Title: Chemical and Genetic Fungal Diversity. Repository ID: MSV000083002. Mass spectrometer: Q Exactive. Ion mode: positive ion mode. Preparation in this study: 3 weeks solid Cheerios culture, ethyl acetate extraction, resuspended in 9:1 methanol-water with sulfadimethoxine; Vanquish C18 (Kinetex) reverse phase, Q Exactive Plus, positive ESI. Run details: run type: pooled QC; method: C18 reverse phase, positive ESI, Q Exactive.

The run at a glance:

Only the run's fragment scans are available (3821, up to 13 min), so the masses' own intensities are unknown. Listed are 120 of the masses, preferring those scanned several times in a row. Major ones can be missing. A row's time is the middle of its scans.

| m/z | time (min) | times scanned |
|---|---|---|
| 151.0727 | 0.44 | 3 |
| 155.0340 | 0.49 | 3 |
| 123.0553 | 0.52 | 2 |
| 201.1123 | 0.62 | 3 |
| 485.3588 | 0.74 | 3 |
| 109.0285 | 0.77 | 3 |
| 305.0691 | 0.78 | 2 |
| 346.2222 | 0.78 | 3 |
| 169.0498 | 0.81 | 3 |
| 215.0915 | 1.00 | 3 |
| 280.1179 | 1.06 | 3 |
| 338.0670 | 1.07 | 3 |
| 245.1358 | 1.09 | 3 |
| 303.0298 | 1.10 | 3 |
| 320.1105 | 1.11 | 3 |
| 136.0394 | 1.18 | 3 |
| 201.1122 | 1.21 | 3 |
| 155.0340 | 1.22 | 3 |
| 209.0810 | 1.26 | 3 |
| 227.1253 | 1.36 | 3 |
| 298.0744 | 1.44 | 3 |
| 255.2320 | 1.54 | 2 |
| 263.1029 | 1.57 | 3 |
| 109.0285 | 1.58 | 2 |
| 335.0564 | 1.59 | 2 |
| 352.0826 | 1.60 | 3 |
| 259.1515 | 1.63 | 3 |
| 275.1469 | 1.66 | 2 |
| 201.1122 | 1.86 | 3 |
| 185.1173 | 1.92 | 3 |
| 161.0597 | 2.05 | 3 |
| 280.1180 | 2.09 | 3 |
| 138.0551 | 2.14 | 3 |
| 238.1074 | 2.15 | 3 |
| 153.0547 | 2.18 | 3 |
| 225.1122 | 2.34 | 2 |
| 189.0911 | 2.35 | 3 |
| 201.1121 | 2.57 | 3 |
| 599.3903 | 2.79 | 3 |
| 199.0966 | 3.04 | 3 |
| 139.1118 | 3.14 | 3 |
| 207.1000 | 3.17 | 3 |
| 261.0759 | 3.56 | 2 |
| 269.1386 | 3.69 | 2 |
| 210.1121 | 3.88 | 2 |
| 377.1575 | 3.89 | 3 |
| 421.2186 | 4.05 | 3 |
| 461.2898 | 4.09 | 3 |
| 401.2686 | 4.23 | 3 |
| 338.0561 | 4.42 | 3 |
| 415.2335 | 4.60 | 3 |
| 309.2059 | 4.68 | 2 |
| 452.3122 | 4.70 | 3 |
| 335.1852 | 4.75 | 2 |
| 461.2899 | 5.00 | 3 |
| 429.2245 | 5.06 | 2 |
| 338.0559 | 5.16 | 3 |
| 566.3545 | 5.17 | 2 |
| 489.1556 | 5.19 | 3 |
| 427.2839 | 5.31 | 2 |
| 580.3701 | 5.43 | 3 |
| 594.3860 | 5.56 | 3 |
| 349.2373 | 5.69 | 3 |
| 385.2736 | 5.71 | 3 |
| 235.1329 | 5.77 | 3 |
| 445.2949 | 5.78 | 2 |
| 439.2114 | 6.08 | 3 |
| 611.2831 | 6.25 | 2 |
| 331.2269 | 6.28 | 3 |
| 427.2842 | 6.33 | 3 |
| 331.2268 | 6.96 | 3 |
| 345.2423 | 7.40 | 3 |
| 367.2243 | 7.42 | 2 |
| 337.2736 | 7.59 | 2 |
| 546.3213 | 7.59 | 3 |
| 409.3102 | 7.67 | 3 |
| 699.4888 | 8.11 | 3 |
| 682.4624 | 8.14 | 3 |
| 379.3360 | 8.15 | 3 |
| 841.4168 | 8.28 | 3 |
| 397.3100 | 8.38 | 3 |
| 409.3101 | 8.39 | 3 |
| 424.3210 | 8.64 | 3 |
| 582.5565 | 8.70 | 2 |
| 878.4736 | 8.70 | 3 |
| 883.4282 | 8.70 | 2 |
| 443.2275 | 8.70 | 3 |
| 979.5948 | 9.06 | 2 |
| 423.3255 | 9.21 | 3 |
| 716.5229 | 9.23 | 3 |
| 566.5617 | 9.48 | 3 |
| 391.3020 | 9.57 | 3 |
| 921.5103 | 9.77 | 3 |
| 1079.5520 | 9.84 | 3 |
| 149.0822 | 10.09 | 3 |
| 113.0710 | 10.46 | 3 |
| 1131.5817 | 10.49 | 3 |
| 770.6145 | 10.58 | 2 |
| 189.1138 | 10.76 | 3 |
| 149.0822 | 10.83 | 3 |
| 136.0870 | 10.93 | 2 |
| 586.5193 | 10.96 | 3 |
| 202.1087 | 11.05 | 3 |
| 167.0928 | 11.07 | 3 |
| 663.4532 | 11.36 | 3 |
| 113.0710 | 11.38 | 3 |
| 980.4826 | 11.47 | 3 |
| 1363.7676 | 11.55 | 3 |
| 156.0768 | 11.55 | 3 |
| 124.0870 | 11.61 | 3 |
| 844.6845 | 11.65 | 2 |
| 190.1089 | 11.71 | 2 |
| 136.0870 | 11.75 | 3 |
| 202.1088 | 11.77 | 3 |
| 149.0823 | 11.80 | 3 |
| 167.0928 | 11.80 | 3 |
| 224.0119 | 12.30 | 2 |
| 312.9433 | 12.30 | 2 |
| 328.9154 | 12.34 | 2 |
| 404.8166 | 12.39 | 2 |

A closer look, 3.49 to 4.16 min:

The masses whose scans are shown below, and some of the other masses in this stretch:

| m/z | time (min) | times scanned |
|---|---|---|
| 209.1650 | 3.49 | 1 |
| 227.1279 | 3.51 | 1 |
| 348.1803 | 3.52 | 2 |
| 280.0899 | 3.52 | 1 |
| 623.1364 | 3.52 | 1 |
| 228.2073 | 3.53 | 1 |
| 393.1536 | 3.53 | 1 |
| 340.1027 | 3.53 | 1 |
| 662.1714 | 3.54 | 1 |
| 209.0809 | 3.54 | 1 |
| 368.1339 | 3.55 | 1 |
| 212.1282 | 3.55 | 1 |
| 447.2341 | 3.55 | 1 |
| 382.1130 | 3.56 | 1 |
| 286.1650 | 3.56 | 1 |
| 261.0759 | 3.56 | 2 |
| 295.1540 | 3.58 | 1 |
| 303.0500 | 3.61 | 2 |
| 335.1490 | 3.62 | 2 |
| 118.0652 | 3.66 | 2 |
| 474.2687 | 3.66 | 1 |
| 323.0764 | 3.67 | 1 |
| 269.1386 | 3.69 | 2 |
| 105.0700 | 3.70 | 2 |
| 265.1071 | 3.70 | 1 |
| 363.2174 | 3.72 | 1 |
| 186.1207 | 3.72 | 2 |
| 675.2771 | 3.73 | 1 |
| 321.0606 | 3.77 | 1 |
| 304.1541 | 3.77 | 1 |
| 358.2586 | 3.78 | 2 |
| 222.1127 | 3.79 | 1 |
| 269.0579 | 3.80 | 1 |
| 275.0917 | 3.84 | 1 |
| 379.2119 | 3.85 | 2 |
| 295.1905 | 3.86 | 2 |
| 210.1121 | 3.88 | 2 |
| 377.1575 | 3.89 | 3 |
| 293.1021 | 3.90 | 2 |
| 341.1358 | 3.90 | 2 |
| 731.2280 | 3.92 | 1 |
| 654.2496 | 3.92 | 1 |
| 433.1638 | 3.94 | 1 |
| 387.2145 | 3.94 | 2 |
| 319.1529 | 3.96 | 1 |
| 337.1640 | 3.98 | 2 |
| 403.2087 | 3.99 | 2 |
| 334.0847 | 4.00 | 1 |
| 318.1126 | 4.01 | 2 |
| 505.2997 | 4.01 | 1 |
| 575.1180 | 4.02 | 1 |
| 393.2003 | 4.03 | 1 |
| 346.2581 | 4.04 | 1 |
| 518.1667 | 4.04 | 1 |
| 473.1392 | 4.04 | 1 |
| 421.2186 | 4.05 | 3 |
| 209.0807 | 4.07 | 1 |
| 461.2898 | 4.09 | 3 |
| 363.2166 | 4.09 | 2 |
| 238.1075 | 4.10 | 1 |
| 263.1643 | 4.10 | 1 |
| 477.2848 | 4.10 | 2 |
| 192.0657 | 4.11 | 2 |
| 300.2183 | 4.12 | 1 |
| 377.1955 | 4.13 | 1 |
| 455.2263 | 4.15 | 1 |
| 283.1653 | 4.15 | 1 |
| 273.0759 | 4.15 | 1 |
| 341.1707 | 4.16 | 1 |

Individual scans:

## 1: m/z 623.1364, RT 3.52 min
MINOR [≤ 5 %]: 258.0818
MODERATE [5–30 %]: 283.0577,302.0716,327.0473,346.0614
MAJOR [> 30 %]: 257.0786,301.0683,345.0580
Ion formula probably C29H28NaO14+. Another ion of the same compound would help confirm this. (p = 0.71).
Fragment ions: 257.0786: C13H14NaO4+; 283.0577: C14H12NaO5+; 301.0683: C14H14NaO6+; 327.0473: C15H12NaO7+; 345.0580: C15H14NaO8+

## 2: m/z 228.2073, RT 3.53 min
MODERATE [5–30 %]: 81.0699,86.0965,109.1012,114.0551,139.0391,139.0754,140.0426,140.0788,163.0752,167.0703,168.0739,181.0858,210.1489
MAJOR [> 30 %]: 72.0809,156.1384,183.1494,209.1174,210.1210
Ion formula C12H26N3O+; adduct and structure open. This scan alone may not settle the call. Much of the strong signal is not assigned to this ion.

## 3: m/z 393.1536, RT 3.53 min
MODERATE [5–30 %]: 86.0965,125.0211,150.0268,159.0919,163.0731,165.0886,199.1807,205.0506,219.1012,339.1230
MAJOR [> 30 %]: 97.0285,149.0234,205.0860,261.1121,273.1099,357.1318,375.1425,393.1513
Losses from the precursor: H2O to 375.1425, 2 H2O to 357.1318, 3 H2O to 339.1230, C5H8O4 to 261.1121. Low-mass fragments fit 159.0919 C10H11N2+, 97.0285 C5H5O2+, 86.0965 C5H12N+. Formula candidates: C14H26N4O7P+ 0.29; C19H22N4NaO4+ 0.18.

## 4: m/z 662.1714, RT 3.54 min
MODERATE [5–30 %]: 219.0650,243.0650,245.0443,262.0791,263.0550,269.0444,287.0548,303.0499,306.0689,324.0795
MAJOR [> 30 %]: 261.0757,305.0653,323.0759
Likely formula C15H14O8 ([2M+NH4]+, ion C30H32NO16+). Another ion of the same compound would help confirm this. (p = 0.79).
Fragment ions: 219.0650: C12H11O4+; 243.0650: C14H11O4+; 245.0443: C13H9O5+; 261.0757: C14H13O5+; 263.0550: C13H11O6+; 269.0444: C15H9O5+; 287.0548: C15H11O6+; 303.0499: C15H11O7+; 305.0653: C15H13O7+; 323.0759: C15H15O8+

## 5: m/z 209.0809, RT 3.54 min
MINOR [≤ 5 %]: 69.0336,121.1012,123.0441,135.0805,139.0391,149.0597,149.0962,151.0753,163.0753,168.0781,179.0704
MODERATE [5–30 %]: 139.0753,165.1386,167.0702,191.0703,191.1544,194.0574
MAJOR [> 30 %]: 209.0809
Ion formula C11H13O4+; adduct and structure open.

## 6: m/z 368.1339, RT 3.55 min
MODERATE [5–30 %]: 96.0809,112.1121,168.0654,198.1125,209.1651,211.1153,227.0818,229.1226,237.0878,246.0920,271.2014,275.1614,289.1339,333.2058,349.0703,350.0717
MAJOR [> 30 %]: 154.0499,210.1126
Ion formula probably C17H22NO8+. This scan alone may not settle the call. (p = 0.81).
Fragment ions: 154.0499: C7H8NO3+; 168.0654: C8H10NO3+; 198.1125: C10H16NO3+; 210.1126: C11H16NO3+; 229.1226: C15H17O2+

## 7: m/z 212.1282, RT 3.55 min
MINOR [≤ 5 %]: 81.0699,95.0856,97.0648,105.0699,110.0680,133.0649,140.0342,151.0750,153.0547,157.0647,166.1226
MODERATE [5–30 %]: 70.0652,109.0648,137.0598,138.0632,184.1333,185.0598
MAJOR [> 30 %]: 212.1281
Ion formula C11H18NO3+; adduct and structure open. (p = 0.97).
Fragment ions: 70.0652: C4H8N+; 81.0699: C6H9+; 95.0856: C7H11+; 97.0648: C6H9O+; 105.0699: C8H9+; 109.0648: C7H9O+; 133.0649: C9H9O+; 137.0598: C8H9O2+; 140.0342: C6H6NO3+; 151.0750: C9H11O2+; 153.0547: C8H9O3+; 166.1226: C10H16NO+; 184.1333: C10H18NO2+; 212.1281: precursor

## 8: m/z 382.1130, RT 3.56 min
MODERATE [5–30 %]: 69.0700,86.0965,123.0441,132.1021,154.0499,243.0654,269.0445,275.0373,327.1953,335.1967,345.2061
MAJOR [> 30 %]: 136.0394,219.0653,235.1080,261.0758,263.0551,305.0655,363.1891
Ion formula C17H20NO9+; adduct and structure open. (p = 0.98).
Fragment ions: 69.0700: C5H9+; 123.0441: C7H7O2+; 154.0499: C7H8NO3+; 219.0653: C12H11O4+; 243.0654: C14H11O4+; 261.0758: C14H13O5+; 263.0551: C13H11O6+; 269.0445: C15H9O5+; 305.0655: C15H13O7+

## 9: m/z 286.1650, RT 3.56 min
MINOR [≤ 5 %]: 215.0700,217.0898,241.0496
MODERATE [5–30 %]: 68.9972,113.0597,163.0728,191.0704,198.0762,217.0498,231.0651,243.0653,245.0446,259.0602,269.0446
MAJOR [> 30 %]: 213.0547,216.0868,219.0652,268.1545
Ion formula C14H24NO5+; adduct and structure open. This scan alone may not settle the call. Much of the strong signal is not assigned to this ion.

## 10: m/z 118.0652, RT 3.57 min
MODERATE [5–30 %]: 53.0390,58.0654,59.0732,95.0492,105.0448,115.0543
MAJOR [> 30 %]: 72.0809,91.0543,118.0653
Ion formula C8H8N+; adduct and structure open. (p = 1.00).
Fragment ions: 53.0390: C4H5+; 91.0543: C7H7+; 118.0653: precursor

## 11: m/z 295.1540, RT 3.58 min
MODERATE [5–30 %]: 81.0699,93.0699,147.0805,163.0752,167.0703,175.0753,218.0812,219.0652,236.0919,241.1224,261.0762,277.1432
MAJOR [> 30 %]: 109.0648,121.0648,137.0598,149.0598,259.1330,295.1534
Likely formula C16H22O5 ([M+H]+, ion C16H23O5+). (p = 0.92).
Fragment ions: 81.0699: C6H9+; 93.0699: C7H9+; 109.0648: C7H9O+; 121.0648: C8H9O+; 137.0598: C8H9O2+; 147.0805: C10H11O+; 149.0598: C9H9O2+; 163.0752: C10H11O2+; 167.0703: C9H11O3+; 175.0753: C11H11O2+; 241.1224: C16H17O2+; 259.1330: C16H19O3+; 277.1432: C16H21O4+; 295.1534: precursor

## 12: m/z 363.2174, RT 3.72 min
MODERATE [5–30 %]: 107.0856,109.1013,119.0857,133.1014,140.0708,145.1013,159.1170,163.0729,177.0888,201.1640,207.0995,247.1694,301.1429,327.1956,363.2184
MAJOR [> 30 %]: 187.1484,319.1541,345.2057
Likely formula C21H30O5 ([M+H]+, ion C21H31O5+). (p = 0.75).
Fragment ions: 107.0856: C8H11+; 109.1013: C8H13+; 119.0857: C9H11+; 133.1014: C10H13+; 145.1013: C11H13+; 159.1170: C12H15+; 187.1484: C14H19+; 201.1640: C15H21+; 247.1694: C16H23O2+; 301.1429: C18H21O4+; 319.1541: C18H23O5+; 327.1956: C21H27O3+; 345.2057: C21H29O4+; 363.2184: precursor

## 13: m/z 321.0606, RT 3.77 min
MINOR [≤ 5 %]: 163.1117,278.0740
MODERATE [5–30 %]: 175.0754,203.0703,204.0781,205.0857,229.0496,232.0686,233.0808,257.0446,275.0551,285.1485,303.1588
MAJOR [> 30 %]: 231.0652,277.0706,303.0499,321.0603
[M+H]+ of C15H12O8; a weak lead is alternarian acid, COc1cc(O)c(C(=O)O)c(-c2c(C)cc(C(=O)O)oc2=O)c1 or something close to it. (p = 0.55).
Chance of each structure for C15H12O8 [M+H]+: alternarian acid, COc1cc(O)c(C(=O)O)c(-c2c(C)cc(C(=O)O)oc2=O)c1 0.10; Alternatain B, COc1cc(O)c(C(=O)O)c(-c2cc(=O)oc(C(=O)O)c2C)c1 0.05; none of these 0.85
Fragment ions: 175.0754: C11H11O2+; 203.0703: C12H11O3+; 205.0857: C12H13O3+; 229.0496: C13H9O4+; 231.0652: C13H11O4+; 233.0808: C13H13O4+; 257.0446: C14H9O5+; 275.0551: C14H11O6+; 277.0706: C14H13O6+; 303.0499: C15H11O7+; 321.0603: precursor

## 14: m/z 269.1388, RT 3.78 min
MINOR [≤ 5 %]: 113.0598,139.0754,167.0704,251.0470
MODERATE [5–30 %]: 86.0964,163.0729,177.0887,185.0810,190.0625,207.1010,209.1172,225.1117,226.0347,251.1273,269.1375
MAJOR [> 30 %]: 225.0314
Reads as calcium adduct ion (CaC8H25N2O5+). (p = 0.52)

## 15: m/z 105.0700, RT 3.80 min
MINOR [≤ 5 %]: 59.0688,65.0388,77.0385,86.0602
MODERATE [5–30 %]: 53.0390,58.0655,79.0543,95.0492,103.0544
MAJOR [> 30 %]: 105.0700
Ion formula C8H9+; adduct and structure open.

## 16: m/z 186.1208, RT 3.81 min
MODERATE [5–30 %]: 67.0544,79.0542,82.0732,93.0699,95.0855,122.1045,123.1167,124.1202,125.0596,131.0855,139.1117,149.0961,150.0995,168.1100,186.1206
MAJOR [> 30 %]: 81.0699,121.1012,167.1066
Likely formula C10H16O3 ([M+H]+, ion C10H17O3+). What was isolated is the M+1 isotope of that ion. (p = 0.88)

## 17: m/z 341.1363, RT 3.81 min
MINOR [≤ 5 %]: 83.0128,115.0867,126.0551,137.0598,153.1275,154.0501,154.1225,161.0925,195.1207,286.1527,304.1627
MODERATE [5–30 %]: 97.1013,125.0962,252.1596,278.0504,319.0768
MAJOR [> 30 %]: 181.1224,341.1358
Ion formula probably C18H22NaO5+. This scan alone may not settle the call. (p = 0.68).
Fragment ions: 83.0128: C4H3O2+; 97.1013: C7H13+; 125.0962: C8H13O+; 137.0598: C8H9O2+; 153.1275: C10H17O+; 181.1224: C11H17O2+; 341.1358: precursor

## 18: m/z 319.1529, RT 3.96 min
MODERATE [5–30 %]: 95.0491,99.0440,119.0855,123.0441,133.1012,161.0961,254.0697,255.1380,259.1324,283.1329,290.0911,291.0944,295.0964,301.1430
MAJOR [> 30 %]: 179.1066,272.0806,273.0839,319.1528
Ion formula C18H23O5+; adduct and structure open. This scan alone may not settle the call.

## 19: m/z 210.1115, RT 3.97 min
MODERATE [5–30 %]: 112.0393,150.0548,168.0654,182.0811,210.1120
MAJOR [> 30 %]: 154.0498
Likely formula C11H15NO3 ([M+H]+, ion C11H16NO3+). (p = 0.87).
Fragment ions: 112.0393: C5H6NO2+; 150.0548: C8H8NO2+; 154.0498: C7H8NO3+; 168.0654: C8H10NO3+; 182.0811: C9H12NO3+; 210.1120: precursor

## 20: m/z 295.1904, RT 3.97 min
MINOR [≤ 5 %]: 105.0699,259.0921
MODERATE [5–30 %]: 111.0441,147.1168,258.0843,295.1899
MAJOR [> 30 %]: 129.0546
Likely formula C17H26O4 ([M+H]+, ion C17H27O4+). (p = 0.83).
Fragment ions: 105.0699: C8H9+; 111.0441: C6H7O2+; 129.0546: C6H9O3+; 147.1168: C11H15+; 295.1899: precursor

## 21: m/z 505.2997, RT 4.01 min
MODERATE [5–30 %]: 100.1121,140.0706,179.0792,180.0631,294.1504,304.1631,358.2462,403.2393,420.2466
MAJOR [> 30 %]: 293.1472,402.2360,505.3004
Likely formula C24H42N4O6 ([M+Na]+, ion C24H42N4NaO6+). (p = 0.84).
Chance of each structure for C24H42N4O6 [M+Na]+: CCC(C)C(NC(=O)C1CCCN1C(C)=O)C(=O)N(C)C(C(=O)N(C)C(C)C(=O)O)C(C)CC (in silico) 0.13; none of these 0.87
Fragment ions: 100.1121: C6H14N+; 140.0706: C7H10NO2+; 179.0792: C7H12N2NaO2+; 180.0631: C7H11NNaO3+; 293.1472: C13H22N2NaO4+; 304.1631: C14H23N3NaO3+; 358.2462: C19H33N3NaO2+; 402.2360: C20H33N3NaO4+; 420.2466: C20H35N3NaO5+; 505.3004: precursor

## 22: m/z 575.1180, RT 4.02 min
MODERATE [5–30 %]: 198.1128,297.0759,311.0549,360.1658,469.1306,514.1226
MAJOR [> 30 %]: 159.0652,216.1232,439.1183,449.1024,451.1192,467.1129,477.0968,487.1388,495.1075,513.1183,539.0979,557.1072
Likely formula C30H22O12 ([M+H]+, ion C30H23O12+). (p = 0.81).
Fragment ions: 159.0652: C7H11O4+; 297.0759: C17H13O5+; 311.0549: C17H11O6+; 439.1183: C27H19O6+; 449.1024: C28H17O6+; 451.1192: C28H19O6+; 467.1129: C28H19O7+; 477.0968: C29H17O7+; 487.1388: C28H23O8+; 495.1075: C29H19O8+; 513.1183: C29H21O9+; 539.0979: C30H19O10+; 557.1072: C30H21O11+

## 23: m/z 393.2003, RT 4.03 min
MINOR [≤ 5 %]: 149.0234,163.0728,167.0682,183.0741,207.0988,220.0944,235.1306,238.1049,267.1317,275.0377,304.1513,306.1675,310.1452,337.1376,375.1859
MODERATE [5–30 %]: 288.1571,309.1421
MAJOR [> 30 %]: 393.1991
Likely formula C18H30N2O6 ([M+Na]+, ion C18H30N2NaO6+). This scan alone may not settle the call. (p = 0.70).
Chance of each structure for C18H30N2O6 [M+Na]+: CC(C)OCCOCc1ccc(OCC(O)CN(N=O)C(C)C)cc1O (in silico) 0.06; CC(C)OCCOCc1ccc(OCC(O)CN(N=O)C(C)C)c(O)c1 (in silico) 0.03; CC(CO)OCCOCc1ccc(OCC(O)CN(N=O)C(C)C)cc1 (in silico) 0.03; none of these 0.88
Fragment ions: 149.0234: C8H5O3+; 163.0728: C8H12NaO2+; 167.0682: C7H12NaO3+; 183.0741: C6H12N2NaO3+; 207.0988: C10H16NaO3+; 220.0944: C10H15NNaO3+; 235.1306: C12H20NaO3+; 238.1049: C10H17NNaO4+; 267.1317: C11H20N2NaO4+; 288.1571: C15H23NNaO3+; 304.1513: C15H23NNaO4+; 306.1675: C15H25NNaO4+; 309.1421: C13H22N2NaO5+; 337.1376: C14H22N2NaO6+; 393.1991: precursor

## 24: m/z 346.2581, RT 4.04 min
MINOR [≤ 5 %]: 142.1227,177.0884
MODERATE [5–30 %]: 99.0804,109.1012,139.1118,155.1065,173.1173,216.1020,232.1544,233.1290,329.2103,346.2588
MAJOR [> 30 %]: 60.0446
Low-mass fragments fit 173.1173 C9H17O3+, 155.1065 C9H15O2+, 139.1118 C9H15O+, 109.1012 C8H13+, 99.0804 C6H11O+, 60.0446 C2H6NO+. Formula candidates: C18H36NO5+ 0.22.

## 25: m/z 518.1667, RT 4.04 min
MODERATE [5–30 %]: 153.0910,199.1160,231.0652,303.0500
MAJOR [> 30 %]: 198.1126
Unknown.

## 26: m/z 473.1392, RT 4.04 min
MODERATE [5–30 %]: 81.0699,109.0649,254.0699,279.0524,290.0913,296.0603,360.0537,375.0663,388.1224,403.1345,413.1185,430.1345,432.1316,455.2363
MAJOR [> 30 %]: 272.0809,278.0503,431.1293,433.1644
Losses from the precursor: C2H2O to 431.1293, C2H4O2 to 413.1185. Low-mass fragments fit 109.0649 C7H9O+, 81.0699 C6H9+.

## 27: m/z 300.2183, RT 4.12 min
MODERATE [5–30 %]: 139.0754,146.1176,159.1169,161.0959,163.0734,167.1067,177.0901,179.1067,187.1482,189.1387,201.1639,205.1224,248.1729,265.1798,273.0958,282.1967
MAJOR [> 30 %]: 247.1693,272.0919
Ion formula probably C16H30NO4+. Much of the strong signal is not assigned to this ion.

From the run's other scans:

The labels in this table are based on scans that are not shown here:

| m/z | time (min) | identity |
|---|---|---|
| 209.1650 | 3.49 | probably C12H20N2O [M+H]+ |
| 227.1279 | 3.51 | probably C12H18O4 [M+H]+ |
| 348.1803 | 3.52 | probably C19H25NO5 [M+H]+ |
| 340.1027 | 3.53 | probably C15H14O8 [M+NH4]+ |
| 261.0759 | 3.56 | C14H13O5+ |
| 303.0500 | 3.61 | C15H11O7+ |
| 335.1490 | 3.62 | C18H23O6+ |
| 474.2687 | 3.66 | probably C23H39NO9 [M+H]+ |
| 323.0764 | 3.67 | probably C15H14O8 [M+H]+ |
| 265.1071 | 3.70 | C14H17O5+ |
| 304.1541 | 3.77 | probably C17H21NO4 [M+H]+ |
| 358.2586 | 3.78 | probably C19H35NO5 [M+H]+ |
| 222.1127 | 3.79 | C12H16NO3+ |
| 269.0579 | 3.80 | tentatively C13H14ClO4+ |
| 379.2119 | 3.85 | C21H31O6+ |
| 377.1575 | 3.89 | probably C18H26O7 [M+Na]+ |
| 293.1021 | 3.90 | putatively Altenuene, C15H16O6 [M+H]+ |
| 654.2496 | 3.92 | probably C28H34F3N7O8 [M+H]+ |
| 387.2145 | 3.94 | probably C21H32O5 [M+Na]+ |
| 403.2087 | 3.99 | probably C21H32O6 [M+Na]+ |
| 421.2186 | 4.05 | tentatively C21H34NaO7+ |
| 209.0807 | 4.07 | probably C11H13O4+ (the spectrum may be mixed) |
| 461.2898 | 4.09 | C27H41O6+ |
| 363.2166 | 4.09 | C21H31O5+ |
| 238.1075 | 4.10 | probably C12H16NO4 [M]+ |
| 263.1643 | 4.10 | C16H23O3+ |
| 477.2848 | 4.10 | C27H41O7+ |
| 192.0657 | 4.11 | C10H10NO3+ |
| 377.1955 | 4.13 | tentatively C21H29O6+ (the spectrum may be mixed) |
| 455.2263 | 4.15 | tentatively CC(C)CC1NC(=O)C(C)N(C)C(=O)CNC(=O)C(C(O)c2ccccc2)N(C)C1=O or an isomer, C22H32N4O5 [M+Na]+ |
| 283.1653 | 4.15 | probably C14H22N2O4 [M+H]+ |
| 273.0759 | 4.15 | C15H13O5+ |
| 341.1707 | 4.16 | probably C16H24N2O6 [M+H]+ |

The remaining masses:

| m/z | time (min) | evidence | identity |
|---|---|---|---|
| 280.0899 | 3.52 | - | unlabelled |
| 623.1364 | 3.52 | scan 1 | tentatively C29H28NaO14+ |
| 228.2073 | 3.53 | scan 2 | probably C12H26N3O+ (the spectrum may be mixed) |
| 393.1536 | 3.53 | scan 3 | unlabelled |
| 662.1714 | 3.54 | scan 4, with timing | probably [2M+NH4]+ of the molecule that gives 340.1027 (C15H14O8) |
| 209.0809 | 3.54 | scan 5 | probably C11H13O4+ |
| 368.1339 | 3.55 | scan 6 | tentatively C17H22NO8+ |
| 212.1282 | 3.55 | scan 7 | C11H18NO3+ |
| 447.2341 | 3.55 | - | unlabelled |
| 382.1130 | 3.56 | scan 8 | C17H20NO9+ |
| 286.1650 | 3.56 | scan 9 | probably C14H24NO5+ (the spectrum may be mixed) |
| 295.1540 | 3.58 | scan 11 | probably C16H22O5 [M+H]+ |
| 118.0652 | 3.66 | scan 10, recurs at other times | C8H8N+ (perhaps background, or a peak's tail) |
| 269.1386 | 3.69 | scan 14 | probably a calcium adduct ion |
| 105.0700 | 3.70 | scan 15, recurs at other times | probably C8H9+ (perhaps background, or a peak's tail) |
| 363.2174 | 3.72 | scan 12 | probably C21H30O5 [M+H]+ |
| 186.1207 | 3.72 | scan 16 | perhaps an isotope peak of C10H17O3+ |
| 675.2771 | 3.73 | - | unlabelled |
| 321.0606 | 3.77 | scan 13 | tentatively alternarian acid or an isomer, C15H12O8 [M+H]+ |
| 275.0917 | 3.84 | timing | probably [M+H-H2O]+ of the molecule that gives 293.1021 (putatively Altenuene) |
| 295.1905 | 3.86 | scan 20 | probably C17H26O4 [M+H]+ |
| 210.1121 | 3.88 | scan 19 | probably C11H15NO3 [M+H]+ |
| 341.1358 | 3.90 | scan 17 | tentatively C18H22NaO5+ |
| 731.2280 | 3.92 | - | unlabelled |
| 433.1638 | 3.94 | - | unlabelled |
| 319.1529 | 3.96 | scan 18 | probably C18H23O5+ |
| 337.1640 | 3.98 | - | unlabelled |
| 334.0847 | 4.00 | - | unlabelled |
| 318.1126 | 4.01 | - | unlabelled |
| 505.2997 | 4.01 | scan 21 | probably C24H42N4O6 [M+Na]+ |
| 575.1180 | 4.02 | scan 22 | probably C30H22O12 [M+H]+ |
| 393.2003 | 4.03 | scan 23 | probably C18H30N2O6 [M+Na]+ |
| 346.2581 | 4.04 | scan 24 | unlabelled |
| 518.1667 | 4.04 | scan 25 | unlabelled |
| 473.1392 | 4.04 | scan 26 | unlabelled |
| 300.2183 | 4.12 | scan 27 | tentatively C16H30NO4+ (the spectrum may be mixed) |

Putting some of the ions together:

- At 3.53 min, 2 masses probably come from one molecule, C15H14O8: 340.1027 [M+NH4]+ and 662.1714 [2M+NH4]+.
- At 3.90 min, 2 masses probably come from one molecule, putatively Altenuene (C15H16O6): 293.1021 [M+H]+ and 275.0917 [M+H-H2O]+.